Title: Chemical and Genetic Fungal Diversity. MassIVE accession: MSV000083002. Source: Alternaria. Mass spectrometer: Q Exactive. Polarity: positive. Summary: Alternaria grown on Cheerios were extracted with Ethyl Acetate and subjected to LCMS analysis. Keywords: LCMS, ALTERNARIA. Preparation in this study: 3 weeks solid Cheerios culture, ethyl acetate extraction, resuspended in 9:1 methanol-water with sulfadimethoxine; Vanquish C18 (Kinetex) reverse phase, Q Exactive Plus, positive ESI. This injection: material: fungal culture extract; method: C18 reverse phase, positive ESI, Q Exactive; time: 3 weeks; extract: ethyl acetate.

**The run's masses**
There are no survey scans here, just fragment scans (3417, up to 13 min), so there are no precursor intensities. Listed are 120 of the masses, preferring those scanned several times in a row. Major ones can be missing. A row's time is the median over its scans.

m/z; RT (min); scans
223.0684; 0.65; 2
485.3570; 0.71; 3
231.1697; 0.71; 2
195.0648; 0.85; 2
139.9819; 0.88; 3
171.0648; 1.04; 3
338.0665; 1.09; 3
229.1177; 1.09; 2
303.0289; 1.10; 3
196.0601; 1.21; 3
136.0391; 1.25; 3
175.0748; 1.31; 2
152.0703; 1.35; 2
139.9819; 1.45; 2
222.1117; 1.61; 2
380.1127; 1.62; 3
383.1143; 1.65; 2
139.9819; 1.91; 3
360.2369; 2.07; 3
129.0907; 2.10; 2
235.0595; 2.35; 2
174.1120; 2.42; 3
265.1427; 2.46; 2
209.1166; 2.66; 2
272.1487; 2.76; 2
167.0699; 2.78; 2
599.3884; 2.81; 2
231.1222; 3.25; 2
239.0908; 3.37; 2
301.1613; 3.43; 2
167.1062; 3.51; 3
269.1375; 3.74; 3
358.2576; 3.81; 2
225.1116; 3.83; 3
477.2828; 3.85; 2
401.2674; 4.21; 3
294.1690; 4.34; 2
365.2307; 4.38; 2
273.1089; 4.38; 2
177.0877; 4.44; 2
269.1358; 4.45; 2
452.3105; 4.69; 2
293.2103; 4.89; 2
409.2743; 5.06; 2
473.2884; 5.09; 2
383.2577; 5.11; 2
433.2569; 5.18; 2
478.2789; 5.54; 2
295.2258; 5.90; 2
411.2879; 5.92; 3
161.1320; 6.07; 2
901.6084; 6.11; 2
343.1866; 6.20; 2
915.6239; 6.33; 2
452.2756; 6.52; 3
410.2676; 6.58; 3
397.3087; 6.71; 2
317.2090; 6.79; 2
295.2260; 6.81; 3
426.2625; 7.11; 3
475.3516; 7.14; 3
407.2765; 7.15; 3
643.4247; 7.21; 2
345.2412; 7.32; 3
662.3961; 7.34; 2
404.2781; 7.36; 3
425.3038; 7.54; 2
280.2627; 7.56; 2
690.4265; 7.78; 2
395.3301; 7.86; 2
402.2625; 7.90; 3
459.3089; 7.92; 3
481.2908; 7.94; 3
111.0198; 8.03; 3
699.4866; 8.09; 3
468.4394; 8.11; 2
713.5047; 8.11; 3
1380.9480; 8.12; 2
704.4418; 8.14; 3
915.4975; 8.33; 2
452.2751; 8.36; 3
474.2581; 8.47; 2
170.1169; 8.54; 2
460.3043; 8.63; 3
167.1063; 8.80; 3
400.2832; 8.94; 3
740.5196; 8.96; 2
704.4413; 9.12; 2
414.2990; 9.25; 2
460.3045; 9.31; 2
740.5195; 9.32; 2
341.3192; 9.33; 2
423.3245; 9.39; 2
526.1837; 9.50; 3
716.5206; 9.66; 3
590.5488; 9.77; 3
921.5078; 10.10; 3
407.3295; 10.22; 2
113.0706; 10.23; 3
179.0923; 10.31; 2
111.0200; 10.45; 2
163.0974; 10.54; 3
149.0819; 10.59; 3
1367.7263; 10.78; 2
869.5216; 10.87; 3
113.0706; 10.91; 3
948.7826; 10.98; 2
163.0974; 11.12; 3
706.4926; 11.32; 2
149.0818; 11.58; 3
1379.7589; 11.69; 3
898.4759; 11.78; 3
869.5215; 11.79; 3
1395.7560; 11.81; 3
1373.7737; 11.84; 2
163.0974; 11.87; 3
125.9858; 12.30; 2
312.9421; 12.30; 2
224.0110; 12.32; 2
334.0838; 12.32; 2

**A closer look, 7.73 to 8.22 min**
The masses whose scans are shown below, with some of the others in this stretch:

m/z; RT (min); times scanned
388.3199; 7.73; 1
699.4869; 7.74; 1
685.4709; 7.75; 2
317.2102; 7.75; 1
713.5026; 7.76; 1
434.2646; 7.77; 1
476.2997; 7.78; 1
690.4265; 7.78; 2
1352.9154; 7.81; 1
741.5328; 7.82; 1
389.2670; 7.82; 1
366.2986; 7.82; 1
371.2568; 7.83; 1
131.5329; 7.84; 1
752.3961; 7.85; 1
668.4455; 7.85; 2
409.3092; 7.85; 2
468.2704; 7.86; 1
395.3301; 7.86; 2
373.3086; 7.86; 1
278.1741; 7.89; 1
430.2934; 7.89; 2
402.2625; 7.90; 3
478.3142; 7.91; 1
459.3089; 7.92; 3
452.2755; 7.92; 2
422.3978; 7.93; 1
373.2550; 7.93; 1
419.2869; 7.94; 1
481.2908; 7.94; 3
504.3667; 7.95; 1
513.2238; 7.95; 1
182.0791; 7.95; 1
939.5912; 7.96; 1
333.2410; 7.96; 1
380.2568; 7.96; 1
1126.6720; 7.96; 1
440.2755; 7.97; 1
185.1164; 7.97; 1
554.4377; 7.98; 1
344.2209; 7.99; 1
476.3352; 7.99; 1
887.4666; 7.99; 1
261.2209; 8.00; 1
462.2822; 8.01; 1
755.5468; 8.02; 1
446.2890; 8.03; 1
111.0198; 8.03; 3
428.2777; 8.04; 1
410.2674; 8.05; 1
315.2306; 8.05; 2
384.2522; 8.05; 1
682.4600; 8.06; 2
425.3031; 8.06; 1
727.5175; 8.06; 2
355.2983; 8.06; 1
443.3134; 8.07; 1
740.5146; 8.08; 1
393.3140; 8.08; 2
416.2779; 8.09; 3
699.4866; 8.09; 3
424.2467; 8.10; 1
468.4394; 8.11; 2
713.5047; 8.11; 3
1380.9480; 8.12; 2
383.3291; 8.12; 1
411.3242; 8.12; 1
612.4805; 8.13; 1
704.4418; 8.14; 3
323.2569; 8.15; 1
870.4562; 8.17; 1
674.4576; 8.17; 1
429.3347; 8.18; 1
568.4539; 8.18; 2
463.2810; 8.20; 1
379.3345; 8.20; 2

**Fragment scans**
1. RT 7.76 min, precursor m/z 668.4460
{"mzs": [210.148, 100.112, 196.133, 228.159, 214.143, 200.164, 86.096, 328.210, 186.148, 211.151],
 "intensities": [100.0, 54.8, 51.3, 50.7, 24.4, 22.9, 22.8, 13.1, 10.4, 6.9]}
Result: The ion is C35H62N3O9+. Class: Peptidomimetics.
Annotated peaks: 86.096 C5H12N+; 100.112 C6H14N+; 186.148 C10H20NO2+; 196.133 C11H18NO2+; 200.164 C11H22NO2+; 210.148 C12H20NO2+; 214.143 C11H20NO3+; 228.159 C12H22NO3+; 328.210 C17H30NO5+

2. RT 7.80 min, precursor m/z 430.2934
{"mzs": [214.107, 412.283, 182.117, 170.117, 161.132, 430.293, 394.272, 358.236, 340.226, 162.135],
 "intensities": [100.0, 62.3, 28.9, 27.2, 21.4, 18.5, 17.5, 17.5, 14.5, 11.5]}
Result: C26H39NO4, [M+H]+, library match (level 2). SMILES C1(C2(C)OC2C)C=CC2CC(C)CC(C)C2C1C(=O)c1c(O)c(C(C)CC)n(C)c1O.
Annotated peaks: 161.132 C12H17+; 170.117 C9H16NO2+; 182.117 C10H16NO2+; 214.107 C10H16NO4+; 340.226 C22H30NO2+; 358.236 C22H32NO3+; 394.272 C26H36NO2+; 412.283 C26H38NO3+; 430.293 C26H40NO4+ (precursor)

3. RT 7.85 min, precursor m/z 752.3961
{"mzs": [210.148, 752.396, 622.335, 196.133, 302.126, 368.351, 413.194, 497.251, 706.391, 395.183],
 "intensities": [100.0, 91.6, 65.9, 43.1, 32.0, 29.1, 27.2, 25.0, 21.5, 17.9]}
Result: Precursor loses CH2O2 to 706.391. Candidate ion formulas, none certain: C40H59NNaO11+ 0.30.

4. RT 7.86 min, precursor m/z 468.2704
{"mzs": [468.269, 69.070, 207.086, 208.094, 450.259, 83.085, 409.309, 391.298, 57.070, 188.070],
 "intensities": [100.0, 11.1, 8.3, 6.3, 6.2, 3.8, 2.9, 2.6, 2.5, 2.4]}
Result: Ion C26H39NNaO5+, likely [M+Na]+ of C26H39NO5; structure open.
Annotated peaks: 57.070 C4H9+; 69.070 C5H9+; 83.085 C6H11+; 188.070 C11H10NO2+; 208.094 C9H15NNaO3+; 450.259 C26H37NNaO4+; 468.269 C26H39NNaO5+ (precursor)

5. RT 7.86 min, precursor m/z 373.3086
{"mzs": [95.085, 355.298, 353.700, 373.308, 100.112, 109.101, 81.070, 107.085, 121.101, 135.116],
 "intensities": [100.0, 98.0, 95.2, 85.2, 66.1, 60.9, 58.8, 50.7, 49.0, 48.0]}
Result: Precursor loses H2O to 355.298. By mass alone: 135.116 C10H15+, 109.101 C8H13+, 107.085 C8H11+, 100.112 C6H14N+, 95.085 C7H11+, 81.070 C6H9+.

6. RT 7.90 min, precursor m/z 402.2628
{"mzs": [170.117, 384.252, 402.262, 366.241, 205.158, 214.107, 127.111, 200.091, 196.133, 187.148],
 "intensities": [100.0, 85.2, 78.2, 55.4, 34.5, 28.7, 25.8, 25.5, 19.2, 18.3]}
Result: Ion C24H36NO4+, likely [M+H]+ of C24H35NO4; structure open.
Annotated peaks: 127.111 C8H15O+; 170.117 C9H16NO2+; 187.148 C14H19+; 196.133 C11H18NO2+; 200.091 C9H14NO4+; 205.158 C14H21O+; 214.107 C10H16NO4+; 366.241 C24H32NO2+; 384.252 C24H34NO3+; 402.262 C24H36NO4+ (precursor)

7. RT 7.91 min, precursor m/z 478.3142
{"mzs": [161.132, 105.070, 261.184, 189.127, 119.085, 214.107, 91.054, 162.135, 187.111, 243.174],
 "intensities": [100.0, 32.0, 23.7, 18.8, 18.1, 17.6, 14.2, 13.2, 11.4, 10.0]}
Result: Ion C27H44NO6+, likely [M+H]+ of C27H43NO6; structure open.
Annotated peaks: 91.054 C7H7+; 105.070 C8H9+; 119.085 C9H11+; 161.132 C12H17+; 187.111 C13H15O+; 189.127 C13H17O+; 214.107 C10H16NO4+; 243.174 C17H23O+; 261.184 C17H25O2+

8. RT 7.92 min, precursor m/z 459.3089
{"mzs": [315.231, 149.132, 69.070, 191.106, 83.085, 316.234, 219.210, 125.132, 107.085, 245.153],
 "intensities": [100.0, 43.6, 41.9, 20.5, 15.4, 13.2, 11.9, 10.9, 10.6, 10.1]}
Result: The ion is C28H43O5+. Class: Prenol lipids.
Annotated peaks: 69.070 C5H9+; 83.085 C6H11+; 107.085 C8H11+; 125.132 C9H17+; 149.132 C11H17+; 191.106 C12H15O2+; 219.210 C16H27+; 245.153 C16H21O2+; 315.231 C21H31O2+

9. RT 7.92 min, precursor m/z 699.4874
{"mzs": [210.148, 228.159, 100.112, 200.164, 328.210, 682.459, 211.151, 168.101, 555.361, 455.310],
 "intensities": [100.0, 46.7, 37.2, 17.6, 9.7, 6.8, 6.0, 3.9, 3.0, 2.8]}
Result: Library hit: Enniatin A; C36H63N3O9; [M+NH4]+; CCC(C)C1C(=O)OC(C(C)C)C(=O)N(C)C(C(C)CC)C(=O)OC(C(C)C)C(=O)N(C)C(C(C)CC)C(=O)OC(C(C)C)C(=O)N1C. Regioisomers cannot be ruled out by MS2. (Organic acids and derivatives > Peptidomimetics).
Annotated peaks: 100.112 C6H14N+; 200.164 C11H22NO2+; 210.148 C12H20NO2+; 228.159 C12H22NO3+; 328.210 C17H30NO5+; 455.310 C24H43N2O6+; 555.361 C29H51N2O8+; 682.459 C36H64N3O9+

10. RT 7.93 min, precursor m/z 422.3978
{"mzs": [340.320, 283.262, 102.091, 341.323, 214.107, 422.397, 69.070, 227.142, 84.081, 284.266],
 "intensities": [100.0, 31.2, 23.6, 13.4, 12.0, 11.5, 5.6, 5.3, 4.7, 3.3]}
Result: The ion is C27H52NO2+.
Annotated peaks: 69.070 C5H9+; 84.081 C5H10N+; 102.091 C5H12NO+; 283.262 C18H35O2+; 340.320 C21H42NO2+; 422.397 C27H52NO2+ (precursor)

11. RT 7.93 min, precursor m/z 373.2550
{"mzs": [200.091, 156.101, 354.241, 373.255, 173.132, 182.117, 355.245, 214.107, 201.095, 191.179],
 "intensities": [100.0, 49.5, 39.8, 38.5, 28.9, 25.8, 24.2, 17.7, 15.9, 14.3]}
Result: Precursor loses H2O to 355.245. By mass alone: 173.132 C13H17+, 156.101 C8H14NO2+.

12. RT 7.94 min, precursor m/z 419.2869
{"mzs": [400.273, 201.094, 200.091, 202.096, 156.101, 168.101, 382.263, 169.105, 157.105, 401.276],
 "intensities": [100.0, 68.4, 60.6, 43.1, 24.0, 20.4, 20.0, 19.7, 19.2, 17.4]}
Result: By mass alone: 156.101 C8H14NO2+.

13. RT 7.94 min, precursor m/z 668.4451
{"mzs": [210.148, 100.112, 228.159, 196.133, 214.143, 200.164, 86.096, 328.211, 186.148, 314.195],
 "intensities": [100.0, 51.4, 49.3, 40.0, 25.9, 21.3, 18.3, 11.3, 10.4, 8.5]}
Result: The ion is C35H62N3O9+. Class: Peptidomimetics.
Annotated peaks: 86.096 C5H12N+; 100.112 C6H14N+; 186.148 C10H20NO2+; 196.133 C11H18NO2+; 200.164 C11H22NO2+; 210.148 C12H20NO2+; 214.143 C11H20NO3+; 228.159 C12H22NO3+; 314.195 C16H28NO5+; 328.211 C17H30NO5+

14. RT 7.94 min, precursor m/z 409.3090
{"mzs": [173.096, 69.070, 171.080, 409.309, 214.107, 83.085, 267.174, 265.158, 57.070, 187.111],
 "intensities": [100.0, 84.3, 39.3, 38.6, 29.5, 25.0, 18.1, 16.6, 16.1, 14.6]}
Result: Best ion formula, uncertain: C28H41O2+.
Annotated peaks: 57.070 C4H9+; 69.070 C5H9+; 83.085 C6H11+; 171.080 C12H11O+; 173.096 C12H13O+; 187.111 C13H15O+; 265.158 C19H21O+; 267.174 C19H23O+; 409.309 C28H41O2+ (precursor)

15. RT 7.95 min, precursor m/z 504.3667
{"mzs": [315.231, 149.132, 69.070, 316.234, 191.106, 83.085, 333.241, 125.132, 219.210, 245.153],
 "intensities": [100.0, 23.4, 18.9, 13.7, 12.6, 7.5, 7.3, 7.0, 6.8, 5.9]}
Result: The ion is C30H50NO5+.
Annotated peaks: 69.070 C5H9+; 83.085 C6H11+; 125.132 C9H17+; 149.132 C11H17+; 191.106 C12H15O2+; 219.210 C16H27+; 245.153 C16H21O2+; 315.231 C21H31O2+; 333.241 C21H33O3+

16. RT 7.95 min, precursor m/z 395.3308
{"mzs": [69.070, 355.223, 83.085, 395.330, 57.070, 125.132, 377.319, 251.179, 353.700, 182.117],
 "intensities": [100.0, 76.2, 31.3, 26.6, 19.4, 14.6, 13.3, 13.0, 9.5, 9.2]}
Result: The ion is C28H43O+. Class: Steroids and steroid derivatives.
Annotated peaks: 57.070 C4H9+; 69.070 C5H9+; 83.085 C6H11+; 125.132 C9H17+; 251.179 C19H23+; 377.319 C28H41+; 395.330 C28H43O+ (precursor)
Structure candidates, most likely first: CC(C)C(C)C=CC(C)C1CC=C2C3=C(CCC21C)C1(C)CCC(O)CC1=CC3 as [M+H]+, p=0.28; Cerevisterol, CC(C)C(C)C=CC(C)C1CCC2C3=CC(O)C4(O)CC(O)CCC4(C)C3CCC21C as [M+H-2H2O]+, p=0.03; none of these, p=0.69

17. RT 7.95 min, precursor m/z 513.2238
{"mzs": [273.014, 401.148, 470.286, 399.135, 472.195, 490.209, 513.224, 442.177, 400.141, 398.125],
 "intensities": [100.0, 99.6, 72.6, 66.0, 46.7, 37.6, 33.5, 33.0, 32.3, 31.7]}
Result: No annotation.

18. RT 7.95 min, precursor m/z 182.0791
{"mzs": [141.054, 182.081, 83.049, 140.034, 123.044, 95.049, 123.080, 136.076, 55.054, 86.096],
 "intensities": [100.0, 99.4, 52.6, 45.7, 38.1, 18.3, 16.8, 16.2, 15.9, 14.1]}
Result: The ion is C9H12NO3+.
Annotated peaks: 55.054 C4H7+; 83.049 C5H7O+; 95.049 C6H7O+; 123.044 C7H7O2+; 123.080 C8H11O+; 136.076 C8H10NO+; 140.034 C6H6NO3+; 141.054 C7H9O3+; 182.081 C9H12NO3+ (precursor)

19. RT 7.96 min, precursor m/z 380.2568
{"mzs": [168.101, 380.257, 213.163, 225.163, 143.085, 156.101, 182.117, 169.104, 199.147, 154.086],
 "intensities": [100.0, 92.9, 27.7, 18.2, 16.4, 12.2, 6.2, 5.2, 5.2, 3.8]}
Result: Candidate ion formulas, none certain: C25H34NO2+ 0.82. Top candidate: [M+H]+ of C25H33NO2. Assuming C25H34NO2+: fragments: 225.163 C17H21+, 213.163 C16H21+, 199.147 C15H19+, 182.117 C10H16NO2+, 168.101 C9H14NO2+, 156.101 C8H14NO2+, 143.085 C11H11+.

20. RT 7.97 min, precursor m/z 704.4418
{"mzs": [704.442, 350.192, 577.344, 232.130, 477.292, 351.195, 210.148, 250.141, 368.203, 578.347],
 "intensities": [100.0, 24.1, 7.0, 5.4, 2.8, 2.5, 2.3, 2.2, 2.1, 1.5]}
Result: Comes out with scan 9, and together they fit one molecule, C36H63N3O9, as [M+NH4]+ there and [M+Na]+ here. C36H63N3O9, seen as [M+Na]+. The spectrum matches Enniatin A, CCC(C)C1C(=O)OC(C(C)C)C(=O)N(C)C(C(C)CC)C(=O)OC(C(C)C)C(=O)N(C)C(C(C)CC)C(=O)OC(C(C)C)C(=O)N1C (MSI level 2). Stereochemistry is not determined. Belongs to Peptidomimetics.
Annotated peaks: 210.148 C12H20NO2+; 232.130 C12H19NNaO2+; 250.141 C12H21NNaO3+; 477.292 C24H42N2NaO6+; 577.344 C29H50N2NaO8+; 704.442 C36H63N3NaO9+ (precursor)

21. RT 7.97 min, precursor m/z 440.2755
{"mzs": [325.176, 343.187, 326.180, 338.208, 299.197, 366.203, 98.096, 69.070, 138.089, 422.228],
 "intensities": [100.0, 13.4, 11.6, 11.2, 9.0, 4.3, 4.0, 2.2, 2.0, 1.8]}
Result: Candidate ion formulas, none certain: C20H43NO7P+ 0.67. Top candidate: [M+H]+ of C20H42NO7P. Assuming C20H43NO7P+: fragments: 366.203 C16H33NO6P+, 343.187 C14H32O7P+, 338.208 C15H33NO5P+, 325.176 C14H30O6P+, 299.197 C13H32O5P+.

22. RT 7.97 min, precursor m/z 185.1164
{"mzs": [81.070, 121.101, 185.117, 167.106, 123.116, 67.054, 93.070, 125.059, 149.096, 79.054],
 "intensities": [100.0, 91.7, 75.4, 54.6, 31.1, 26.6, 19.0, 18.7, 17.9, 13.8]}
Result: Ion C10H17O3+, likely [M+H]+ of C10H16O3; structure open.
Annotated peaks: 67.054 C5H7+; 79.054 C6H7+; 81.070 C6H9+; 93.070 C7H9+; 123.116 C9H15+; 125.059 C7H9O2+; 149.096 C10H13O+; 167.106 C10H15O2+; 185.117 C10H17O3+ (precursor)

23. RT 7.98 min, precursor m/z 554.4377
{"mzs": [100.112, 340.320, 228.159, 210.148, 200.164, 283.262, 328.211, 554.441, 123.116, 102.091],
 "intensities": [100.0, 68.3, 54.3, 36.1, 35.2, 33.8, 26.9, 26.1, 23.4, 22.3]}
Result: By mass alone: 123.116 C9H15+, 102.091 C5H12NO+, 100.112 C6H14N+.

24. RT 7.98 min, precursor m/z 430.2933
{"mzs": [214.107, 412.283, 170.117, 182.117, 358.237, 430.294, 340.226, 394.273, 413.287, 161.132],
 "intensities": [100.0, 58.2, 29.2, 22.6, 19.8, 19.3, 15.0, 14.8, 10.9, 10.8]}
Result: Level 2: C26H39NO4 | [M+H]+ | C12C(C)CC(C)CC1C=CC(C1(C)OC1C)C2C(=O)c1c(O)c(C(C)CC)n(C)c1O.
Annotated peaks: 161.132 C12H17+; 170.117 C9H16NO2+; 182.117 C10H16NO2+; 214.107 C10H16NO4+; 340.226 C22H30NO2+; 358.237 C22H32NO3+; 394.273 C26H36NO2+; 412.283 C26H38NO3+; 430.294 C26H40NO4+ (precursor)

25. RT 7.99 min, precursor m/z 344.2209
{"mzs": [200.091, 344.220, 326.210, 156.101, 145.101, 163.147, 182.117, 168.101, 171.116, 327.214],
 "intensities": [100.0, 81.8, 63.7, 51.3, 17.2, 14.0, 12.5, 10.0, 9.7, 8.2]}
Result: Ion C21H30NO3+, likely [M+H]+ of C21H29NO3; structure open.
Annotated peaks: 145.101 C11H13+; 156.101 C8H14NO2+; 163.147 C12H19+; 168.101 C9H14NO2+; 171.116 C13H15+; 182.117 C10H16NO2+; 326.210 C21H28NO2+; 344.220 C21H30NO3+ (precursor)

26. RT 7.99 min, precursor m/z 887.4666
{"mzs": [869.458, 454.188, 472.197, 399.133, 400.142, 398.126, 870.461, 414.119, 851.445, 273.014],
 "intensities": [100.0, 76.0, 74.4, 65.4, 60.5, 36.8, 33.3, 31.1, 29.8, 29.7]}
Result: Precursor loses H2O to 869.458, 2 H2O to 851.445.

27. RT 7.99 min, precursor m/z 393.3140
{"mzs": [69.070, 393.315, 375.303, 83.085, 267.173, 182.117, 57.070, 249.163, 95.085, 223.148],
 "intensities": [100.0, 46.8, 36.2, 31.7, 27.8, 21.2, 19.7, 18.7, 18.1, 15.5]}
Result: The ion is C28H41O+. Class: Steroids and steroid derivatives.
Annotated peaks: 57.070 C4H9+; 69.070 C5H9+; 83.085 C6H11+; 95.085 C7H11+; 223.148 C17H19+; 249.163 C19H21+; 267.173 C19H23O+; 375.303 C28H39+; 393.315 C28H41O+ (precursor)

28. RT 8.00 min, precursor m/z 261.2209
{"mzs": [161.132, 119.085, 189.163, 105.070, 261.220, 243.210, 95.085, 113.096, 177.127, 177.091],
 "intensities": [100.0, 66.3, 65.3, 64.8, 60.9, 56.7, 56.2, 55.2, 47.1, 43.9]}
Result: The ion is C18H29O+.
Annotated peaks: 95.085 C7H11+; 105.070 C8H9+; 113.096 C7H13O+; 119.085 C9H11+; 161.132 C12H17+; 177.127 C12H17O+; 189.163 C14H21+; 243.210 C18H27+; 261.220 C18H29O+ (precursor)

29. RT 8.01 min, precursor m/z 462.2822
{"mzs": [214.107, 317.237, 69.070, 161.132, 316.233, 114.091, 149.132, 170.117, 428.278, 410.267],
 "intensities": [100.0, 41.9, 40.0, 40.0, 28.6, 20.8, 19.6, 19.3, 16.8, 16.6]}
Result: Ion C26H40NO6+, likely [M+H]+ of C26H39NO6; structure open.
Annotated peaks: 69.070 C5H9+; 114.091 C6H12NO+; 149.132 C11H17+; 161.132 C12H17+; 170.117 C9H16NO2+; 214.107 C10H16NO4+

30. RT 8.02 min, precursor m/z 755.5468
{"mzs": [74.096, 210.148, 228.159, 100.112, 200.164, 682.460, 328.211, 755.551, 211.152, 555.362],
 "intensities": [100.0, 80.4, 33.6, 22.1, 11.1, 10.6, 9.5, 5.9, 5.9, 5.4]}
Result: By mass alone: 100.112 C6H14N+, 74.096 C4H12N+.

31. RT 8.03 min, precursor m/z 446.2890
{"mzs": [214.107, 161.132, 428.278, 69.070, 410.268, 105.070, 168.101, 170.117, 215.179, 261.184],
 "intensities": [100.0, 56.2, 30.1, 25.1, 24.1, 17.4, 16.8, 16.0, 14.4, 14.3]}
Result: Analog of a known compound (CCC(C)c1c(O)c(C(=O)C2C3C(C)CC(C)CC3C=CC2C2(C)OC2C)c(O)n1C); mass difference +15.9949, +O. 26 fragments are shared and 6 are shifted. Likely C26H39NO5, observed as [M+H]+. The scaffold is a hypothesis.
Annotated peaks: 69.070 C5H9+; 105.070 C8H9+; 161.132 C12H17+; 168.101 C9H14NO2+; 170.117 C9H16NO2+; 214.107 C10H16NO4+; 215.179 C16H23+; 261.184 C17H25O2+; 410.268 C26H36NO3+; 428.278 C26H38NO4+

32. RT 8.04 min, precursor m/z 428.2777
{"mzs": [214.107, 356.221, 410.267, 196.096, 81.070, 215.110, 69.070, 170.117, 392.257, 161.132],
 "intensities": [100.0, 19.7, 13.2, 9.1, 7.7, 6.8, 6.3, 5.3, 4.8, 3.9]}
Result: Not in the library, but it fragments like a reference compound (CCC(C)c1c(O)c(C(=O)C2C3C(C)CC(C)CC3C=CC2C2(C)OC2C)c(O)n1C) offset by -2.0157 = -H2. (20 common, 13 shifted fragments) Likely C26H37NO4, observed as [M+H]+. Probably two fewer hydrogens (one more ring or double bond); the site is not known. Treat the relationship as a lead only.
Annotated peaks: 69.070 C5H9+; 81.070 C6H9+; 161.132 C12H17+; 170.117 C9H16NO2+; 196.096 C10H14NO3+; 214.107 C10H16NO4+; 356.221 C22H30NO3+; 392.257 C26H34NO2+; 410.267 C26H36NO3+

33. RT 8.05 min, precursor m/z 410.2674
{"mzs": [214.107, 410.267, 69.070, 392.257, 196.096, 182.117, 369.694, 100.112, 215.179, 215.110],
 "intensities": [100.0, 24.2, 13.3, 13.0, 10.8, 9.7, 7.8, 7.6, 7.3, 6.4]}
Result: The ion is C26H36NO3+. This ion alone may not settle the call. Much of the strong signal is not assigned to this ion.

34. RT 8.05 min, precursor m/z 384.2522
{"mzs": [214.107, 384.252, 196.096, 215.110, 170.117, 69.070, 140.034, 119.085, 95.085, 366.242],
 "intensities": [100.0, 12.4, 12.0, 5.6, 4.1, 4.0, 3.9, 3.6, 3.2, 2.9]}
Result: Best ion formula, uncertain: C24H34NO3+. A better scan would help confirm this. Much of the strong signal is not assigned to this ion.

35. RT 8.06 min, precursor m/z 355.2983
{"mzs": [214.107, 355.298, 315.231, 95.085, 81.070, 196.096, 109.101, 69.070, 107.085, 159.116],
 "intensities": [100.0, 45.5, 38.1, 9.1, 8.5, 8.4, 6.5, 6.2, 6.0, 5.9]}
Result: The ion is C25H39O+. A better scan would help confirm this. Much of the strong signal is not assigned to this ion.

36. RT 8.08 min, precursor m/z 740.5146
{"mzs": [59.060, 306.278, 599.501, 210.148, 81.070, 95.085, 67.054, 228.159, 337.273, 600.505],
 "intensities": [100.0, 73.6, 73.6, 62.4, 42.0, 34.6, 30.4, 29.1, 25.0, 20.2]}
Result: The ion is C38H70N5O9+. This ion alone may not settle the call.
Annotated peaks: 59.060 C2H7N2+; 67.054 C5H7+; 81.070 C6H9+; 95.085 C7H11+; 210.148 C12H20NO2+; 228.159 C12H22NO3+; 306.278 C20H36NO+; 337.273 C21H37O3+; 599.501 C37H65N3O3+•

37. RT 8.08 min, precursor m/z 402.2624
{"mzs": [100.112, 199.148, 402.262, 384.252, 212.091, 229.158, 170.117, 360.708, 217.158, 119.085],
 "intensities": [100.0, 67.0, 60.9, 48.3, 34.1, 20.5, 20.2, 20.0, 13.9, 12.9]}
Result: Ion C24H36NO4+, likely [M+H]+ of C24H35NO4; structure open.
Annotated peaks: 100.112 C6H14N+; 119.085 C9H11+; 170.117 C9H16NO2+; 199.148 C15H19+; 212.091 C10H14NO4+; 217.158 C15H21O+; 229.158 C16H21O+; 384.252 C24H34NO3+; 402.262 C24H36NO4+ (precursor)

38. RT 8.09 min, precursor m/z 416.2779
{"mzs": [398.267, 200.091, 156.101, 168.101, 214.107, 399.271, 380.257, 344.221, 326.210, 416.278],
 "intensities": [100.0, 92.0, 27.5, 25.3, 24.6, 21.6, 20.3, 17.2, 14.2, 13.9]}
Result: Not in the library, but it fragments like a known compound (CCC(C)c1c(O)c(C(=O)C2C3C(C)CC(C)CC3C=CC2C2(C)OC2C)c(O)n1C) offset by -14.0157 = -CH2. (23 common, 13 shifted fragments) Formula C25H37NO4, [M+H]+. Probably one CH2 fewer (demethylated form or lower homolog); the site is not known. The formula is firmer than the structure.
Annotated peaks: 156.101 C8H14NO2+; 168.101 C9H14NO2+; 200.091 C9H14NO4+; 214.107 C10H16NO4+; 326.210 C21H28NO2+; 344.221 C21H30NO3+; 380.257 C25H34NO2+; 398.267 C25H36NO3+; 416.278 C25H38NO4+ (precursor)

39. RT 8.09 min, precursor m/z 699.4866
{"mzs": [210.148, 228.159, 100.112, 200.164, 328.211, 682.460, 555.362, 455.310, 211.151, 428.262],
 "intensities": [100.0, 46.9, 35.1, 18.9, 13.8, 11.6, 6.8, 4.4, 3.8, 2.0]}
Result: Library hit: Enniatin A; C36H63N3O9; [M+NH4]+; CCC(C)C1C(=O)OC(C(C)C)C(=O)N(C)C(C(C)CC)C(=O)OC(C(C)C)C(=O)N(C)C(C(C)CC)C(=O)OC(C(C)C)C(=O)N1C. No standard was run, so an isomer is possible. (Peptidomimetics).
Annotated peaks: 100.112 C6H14N+; 200.164 C11H22NO2+; 210.148 C12H20NO2+; 228.159 C12H22NO3+; 328.211 C17H30NO5+; 428.262 C22H38NO7+; 455.310 C24H43N2O6+; 555.362 C29H51N2O8+; 682.460 C36H64N3O9+

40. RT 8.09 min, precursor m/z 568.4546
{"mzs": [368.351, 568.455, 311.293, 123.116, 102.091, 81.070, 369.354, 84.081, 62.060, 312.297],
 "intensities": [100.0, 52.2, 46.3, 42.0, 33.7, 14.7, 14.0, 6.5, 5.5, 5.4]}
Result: Ion C33H62NO6+, likely [M+H]+ of C33H61NO6; structure open. Class: Fatty Acyls.
Annotated peaks: 62.060 C2H8NO+; 81.070 C6H9+; 84.081 C5H10N+; 102.091 C5H12NO+; 123.116 C9H15+; 311.293 C20H39O2+; 368.351 C23H46NO2+; 568.455 C33H62NO6+ (precursor)
Structure candidates for C33H61NO6 [M+H]+, most likely first: CCCCCCCCCCCCCCCCCC(=O)OCCN1C(C)(C)CC(OC(=O)CCC(=O)O)CC1(C)C (in silico), p=0.22; none of these, p=0.78

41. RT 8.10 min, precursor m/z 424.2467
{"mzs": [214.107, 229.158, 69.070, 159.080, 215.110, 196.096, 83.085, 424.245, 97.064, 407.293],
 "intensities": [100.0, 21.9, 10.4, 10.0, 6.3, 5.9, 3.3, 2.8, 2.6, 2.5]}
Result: Best ion formula, uncertain: C26H34NO4+.
Annotated peaks: 69.070 C5H9+; 159.080 C11H11O+; 196.096 C10H14NO3+; 214.107 C10H16NO4+; 229.158 C16H21O+; 424.245 C26H34NO4+ (precursor)

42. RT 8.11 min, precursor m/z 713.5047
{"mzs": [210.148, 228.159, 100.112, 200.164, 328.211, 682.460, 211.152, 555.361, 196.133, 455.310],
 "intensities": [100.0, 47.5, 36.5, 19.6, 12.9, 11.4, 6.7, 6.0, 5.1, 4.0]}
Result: Ion C37H69N4O9+, likely [M+NH4]+ of C37H65N3O9; structure open. Class: Peptidomimetics. This ion alone may not settle the call.
Annotated peaks: 100.112 C6H14N+; 196.133 C11H18NO2+; 200.164 C11H22NO2+; 210.148 C12H20NO2+; 228.159 C12H22NO3+; 328.211 C17H30NO5+; 455.310 C24H43N2O6+; 555.361 C29H51N2O8+; 682.460 C36H64N3O9+

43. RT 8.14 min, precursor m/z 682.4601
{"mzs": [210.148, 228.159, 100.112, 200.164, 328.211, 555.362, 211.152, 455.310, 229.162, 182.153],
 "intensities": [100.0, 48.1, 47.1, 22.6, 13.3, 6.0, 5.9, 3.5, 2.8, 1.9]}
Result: This mass peaks at the same time as that of scan 9, and together they fit one molecule, C36H63N3O9, as [M+NH4]+ there and [M+H]+ here. Neutral formula C36H63N3O9 ([M+H]+); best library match Enniatin A, SMILES CCC(C)C1C(=O)OC(C(C)C)C(=O)N(C)C(C(C)CC)C(=O)OC(C(C)C)C(=O)N(C)C(C(C)CC)C(=O)OC(C(C)C)C(=O)N1C. Isomers are not excluded. (Peptidomimetics).
Annotated peaks: 100.112 C6H14N+; 182.153 C11H20NO+; 200.164 C11H22NO2+; 210.148 C12H20NO2+; 228.159 C12H22NO3+; 328.211 C17H30NO5+; 455.310 C24H43N2O6+; 555.362 C29H51N2O8+

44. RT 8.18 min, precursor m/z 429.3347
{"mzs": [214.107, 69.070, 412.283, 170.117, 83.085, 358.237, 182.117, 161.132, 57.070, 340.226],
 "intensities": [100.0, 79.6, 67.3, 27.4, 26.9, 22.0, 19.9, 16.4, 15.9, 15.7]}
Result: Ion C28H45O3+, likely [M+H]+ of C28H44O3; structure open. Much of the strong signal is not assigned to this ion.

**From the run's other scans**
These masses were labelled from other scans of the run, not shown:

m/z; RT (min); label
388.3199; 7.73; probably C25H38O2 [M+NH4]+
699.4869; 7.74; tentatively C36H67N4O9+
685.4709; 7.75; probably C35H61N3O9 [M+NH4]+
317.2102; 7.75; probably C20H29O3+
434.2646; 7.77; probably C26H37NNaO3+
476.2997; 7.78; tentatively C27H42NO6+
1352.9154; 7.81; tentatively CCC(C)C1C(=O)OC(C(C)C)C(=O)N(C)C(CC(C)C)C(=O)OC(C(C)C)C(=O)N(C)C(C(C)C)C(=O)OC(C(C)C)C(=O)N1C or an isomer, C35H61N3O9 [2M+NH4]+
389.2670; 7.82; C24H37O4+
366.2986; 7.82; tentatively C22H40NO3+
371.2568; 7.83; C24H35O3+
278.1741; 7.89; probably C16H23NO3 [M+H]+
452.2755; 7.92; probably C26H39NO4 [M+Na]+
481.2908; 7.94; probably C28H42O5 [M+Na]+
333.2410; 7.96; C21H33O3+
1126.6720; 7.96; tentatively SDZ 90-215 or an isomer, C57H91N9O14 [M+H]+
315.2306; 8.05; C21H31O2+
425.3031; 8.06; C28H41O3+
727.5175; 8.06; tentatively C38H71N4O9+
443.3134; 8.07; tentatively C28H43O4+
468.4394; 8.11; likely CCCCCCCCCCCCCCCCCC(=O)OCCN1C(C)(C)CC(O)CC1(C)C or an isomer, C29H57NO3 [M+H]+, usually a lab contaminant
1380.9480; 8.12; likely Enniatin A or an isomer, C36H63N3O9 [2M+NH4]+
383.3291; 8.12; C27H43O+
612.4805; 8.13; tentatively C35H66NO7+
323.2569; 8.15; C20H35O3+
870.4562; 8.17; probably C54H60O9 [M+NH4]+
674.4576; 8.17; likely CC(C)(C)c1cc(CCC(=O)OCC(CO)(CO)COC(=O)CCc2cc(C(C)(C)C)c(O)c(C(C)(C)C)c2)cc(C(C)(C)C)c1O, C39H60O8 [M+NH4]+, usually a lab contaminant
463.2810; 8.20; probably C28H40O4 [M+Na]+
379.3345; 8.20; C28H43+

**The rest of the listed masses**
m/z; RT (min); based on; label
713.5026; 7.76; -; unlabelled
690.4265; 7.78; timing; probably [M+Na]+ of the molecule that gives 685.4709 (C35H61N3O9)
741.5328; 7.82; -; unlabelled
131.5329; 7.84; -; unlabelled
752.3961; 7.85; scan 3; unlabelled
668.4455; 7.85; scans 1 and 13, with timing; probably [M+H]+ of the molecule that gives 1352.9154 (C35H61N3O9)
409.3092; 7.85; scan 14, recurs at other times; tentatively C28H41O2+ (perhaps background, or a peak's tail)
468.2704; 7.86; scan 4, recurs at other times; probably C26H39NO5 [M+Na]+ (perhaps background, or a peak's tail)
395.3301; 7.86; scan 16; C28H43O+
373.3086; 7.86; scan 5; unlabelled
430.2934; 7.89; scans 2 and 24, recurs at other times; putatively CCC(C)c1c(O)c(C(=O)C2C3C(C)CC(C)CC3C=CC2C2(C)OC2C)c(O)n1C, C26H39NO4 [M+H]+ (perhaps background, or a peak's tail)
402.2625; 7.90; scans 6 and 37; probably C24H35NO4 [M+H]+
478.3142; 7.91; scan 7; probably C27H43NO6 [M+H]+
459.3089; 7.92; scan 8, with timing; probably [M+H]+ of the molecule that gives 481.2908 (C28H42O5)
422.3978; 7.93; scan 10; C27H52NO2+
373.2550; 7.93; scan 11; unlabelled
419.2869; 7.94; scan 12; unlabelled
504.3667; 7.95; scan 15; C30H50NO5+
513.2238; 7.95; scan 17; unlabelled
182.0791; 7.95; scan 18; C9H12NO3+
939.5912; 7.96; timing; probably [2M+Na]+ of the molecule that gives 481.2908 (C28H42O5)
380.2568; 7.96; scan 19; unlabelled
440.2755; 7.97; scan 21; unlabelled
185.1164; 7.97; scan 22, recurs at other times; probably C10H16O3 [M+H]+ (perhaps background, or a peak's tail)
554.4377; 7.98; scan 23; unlabelled
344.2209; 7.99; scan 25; probably C21H29NO3 [M+H]+
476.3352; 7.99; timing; probably [M+NH4]+ of the molecule that gives 481.2908 (C28H42O5)
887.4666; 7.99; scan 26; unlabelled
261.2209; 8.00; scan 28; C18H29O+
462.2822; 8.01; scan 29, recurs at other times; probably C26H39NO6 [M+H]+ (perhaps background, or a peak's tail)
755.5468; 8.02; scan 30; unlabelled
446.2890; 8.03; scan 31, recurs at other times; probably C26H39NO5 [M+H]+ (perhaps background, or a peak's tail)
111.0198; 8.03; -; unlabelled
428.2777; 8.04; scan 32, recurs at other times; probably C26H37NO4 [M+H]+ (perhaps background, or a peak's tail)
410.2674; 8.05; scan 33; probably C26H36NO3+ (the spectrum may be mixed)
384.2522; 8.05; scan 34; tentatively C24H34NO3+ (the spectrum may be mixed)
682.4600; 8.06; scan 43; putatively Enniatin A or an isomer, C36H63N3O9 [M+H]+
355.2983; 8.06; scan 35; probably C25H39O+ (the spectrum may be mixed)
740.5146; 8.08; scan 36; probably C38H70N5O9+
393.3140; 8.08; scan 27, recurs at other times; C28H41O+ (perhaps background, or a peak's tail)
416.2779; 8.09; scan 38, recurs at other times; probably C25H37NO4 [M+H]+ (perhaps background, or a peak's tail)
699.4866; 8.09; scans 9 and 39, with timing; probably [M+NH4]+ of the molecule that gives 682.4600 (putatively Enniatin A or an isomer)
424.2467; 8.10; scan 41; tentatively C26H34NO4+
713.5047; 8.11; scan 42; probably C37H65N3O9 [M+NH4]+
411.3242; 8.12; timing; probably [M+H-H2O]+ of the molecule that gives 429.3347 (C28H44O3)
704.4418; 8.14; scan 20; putatively Enniatin A or an isomer, C36H63N3O9 [M+Na]+
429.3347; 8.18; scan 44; probably C28H44O3 [M+H]+ (the spectrum may be mixed)
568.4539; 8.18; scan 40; probably C33H61NO6 [M+H]+

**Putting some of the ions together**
- At 7.75 min, 2 masses probably come from one molecule, C35H61N3O9: 685.4709 [M+NH4]+ and 690.4265 [M+Na]+.
- At 7.81 min, 2 masses probably come from one molecule, tentatively CCC(C)C1C(=O)OC(C(C)C)C(=O)N(C)C(CC(C)C)C(=O)OC(C(C)C)C(=O)N(C)C(C(C)C)C(=O)OC(C(C)C)C(=O)N1C or an isomer (C35H61N3O9): 1352.9154 [2M+NH4]+ and 668.4455 [M+H]+.
- At 7.94 min, 4 masses probably come from one molecule, C28H42O5: 481.2908 [M+Na]+, 459.3089 [M+H]+, 476.3352 [M+NH4]+ and 939.5912 [2M+Na]+.
- At 8.06 min, 2 masses probably come from one molecule, putatively Enniatin A or an isomer (C36H63N3O9): 682.4600 [M+H]+ and 699.4866 [M+NH4]+.
- At 8.18 min, 2 masses probably come from one molecule, C28H44O3: 429.3347 [M+H]+ and 411.3242 [M+H-H2O]+.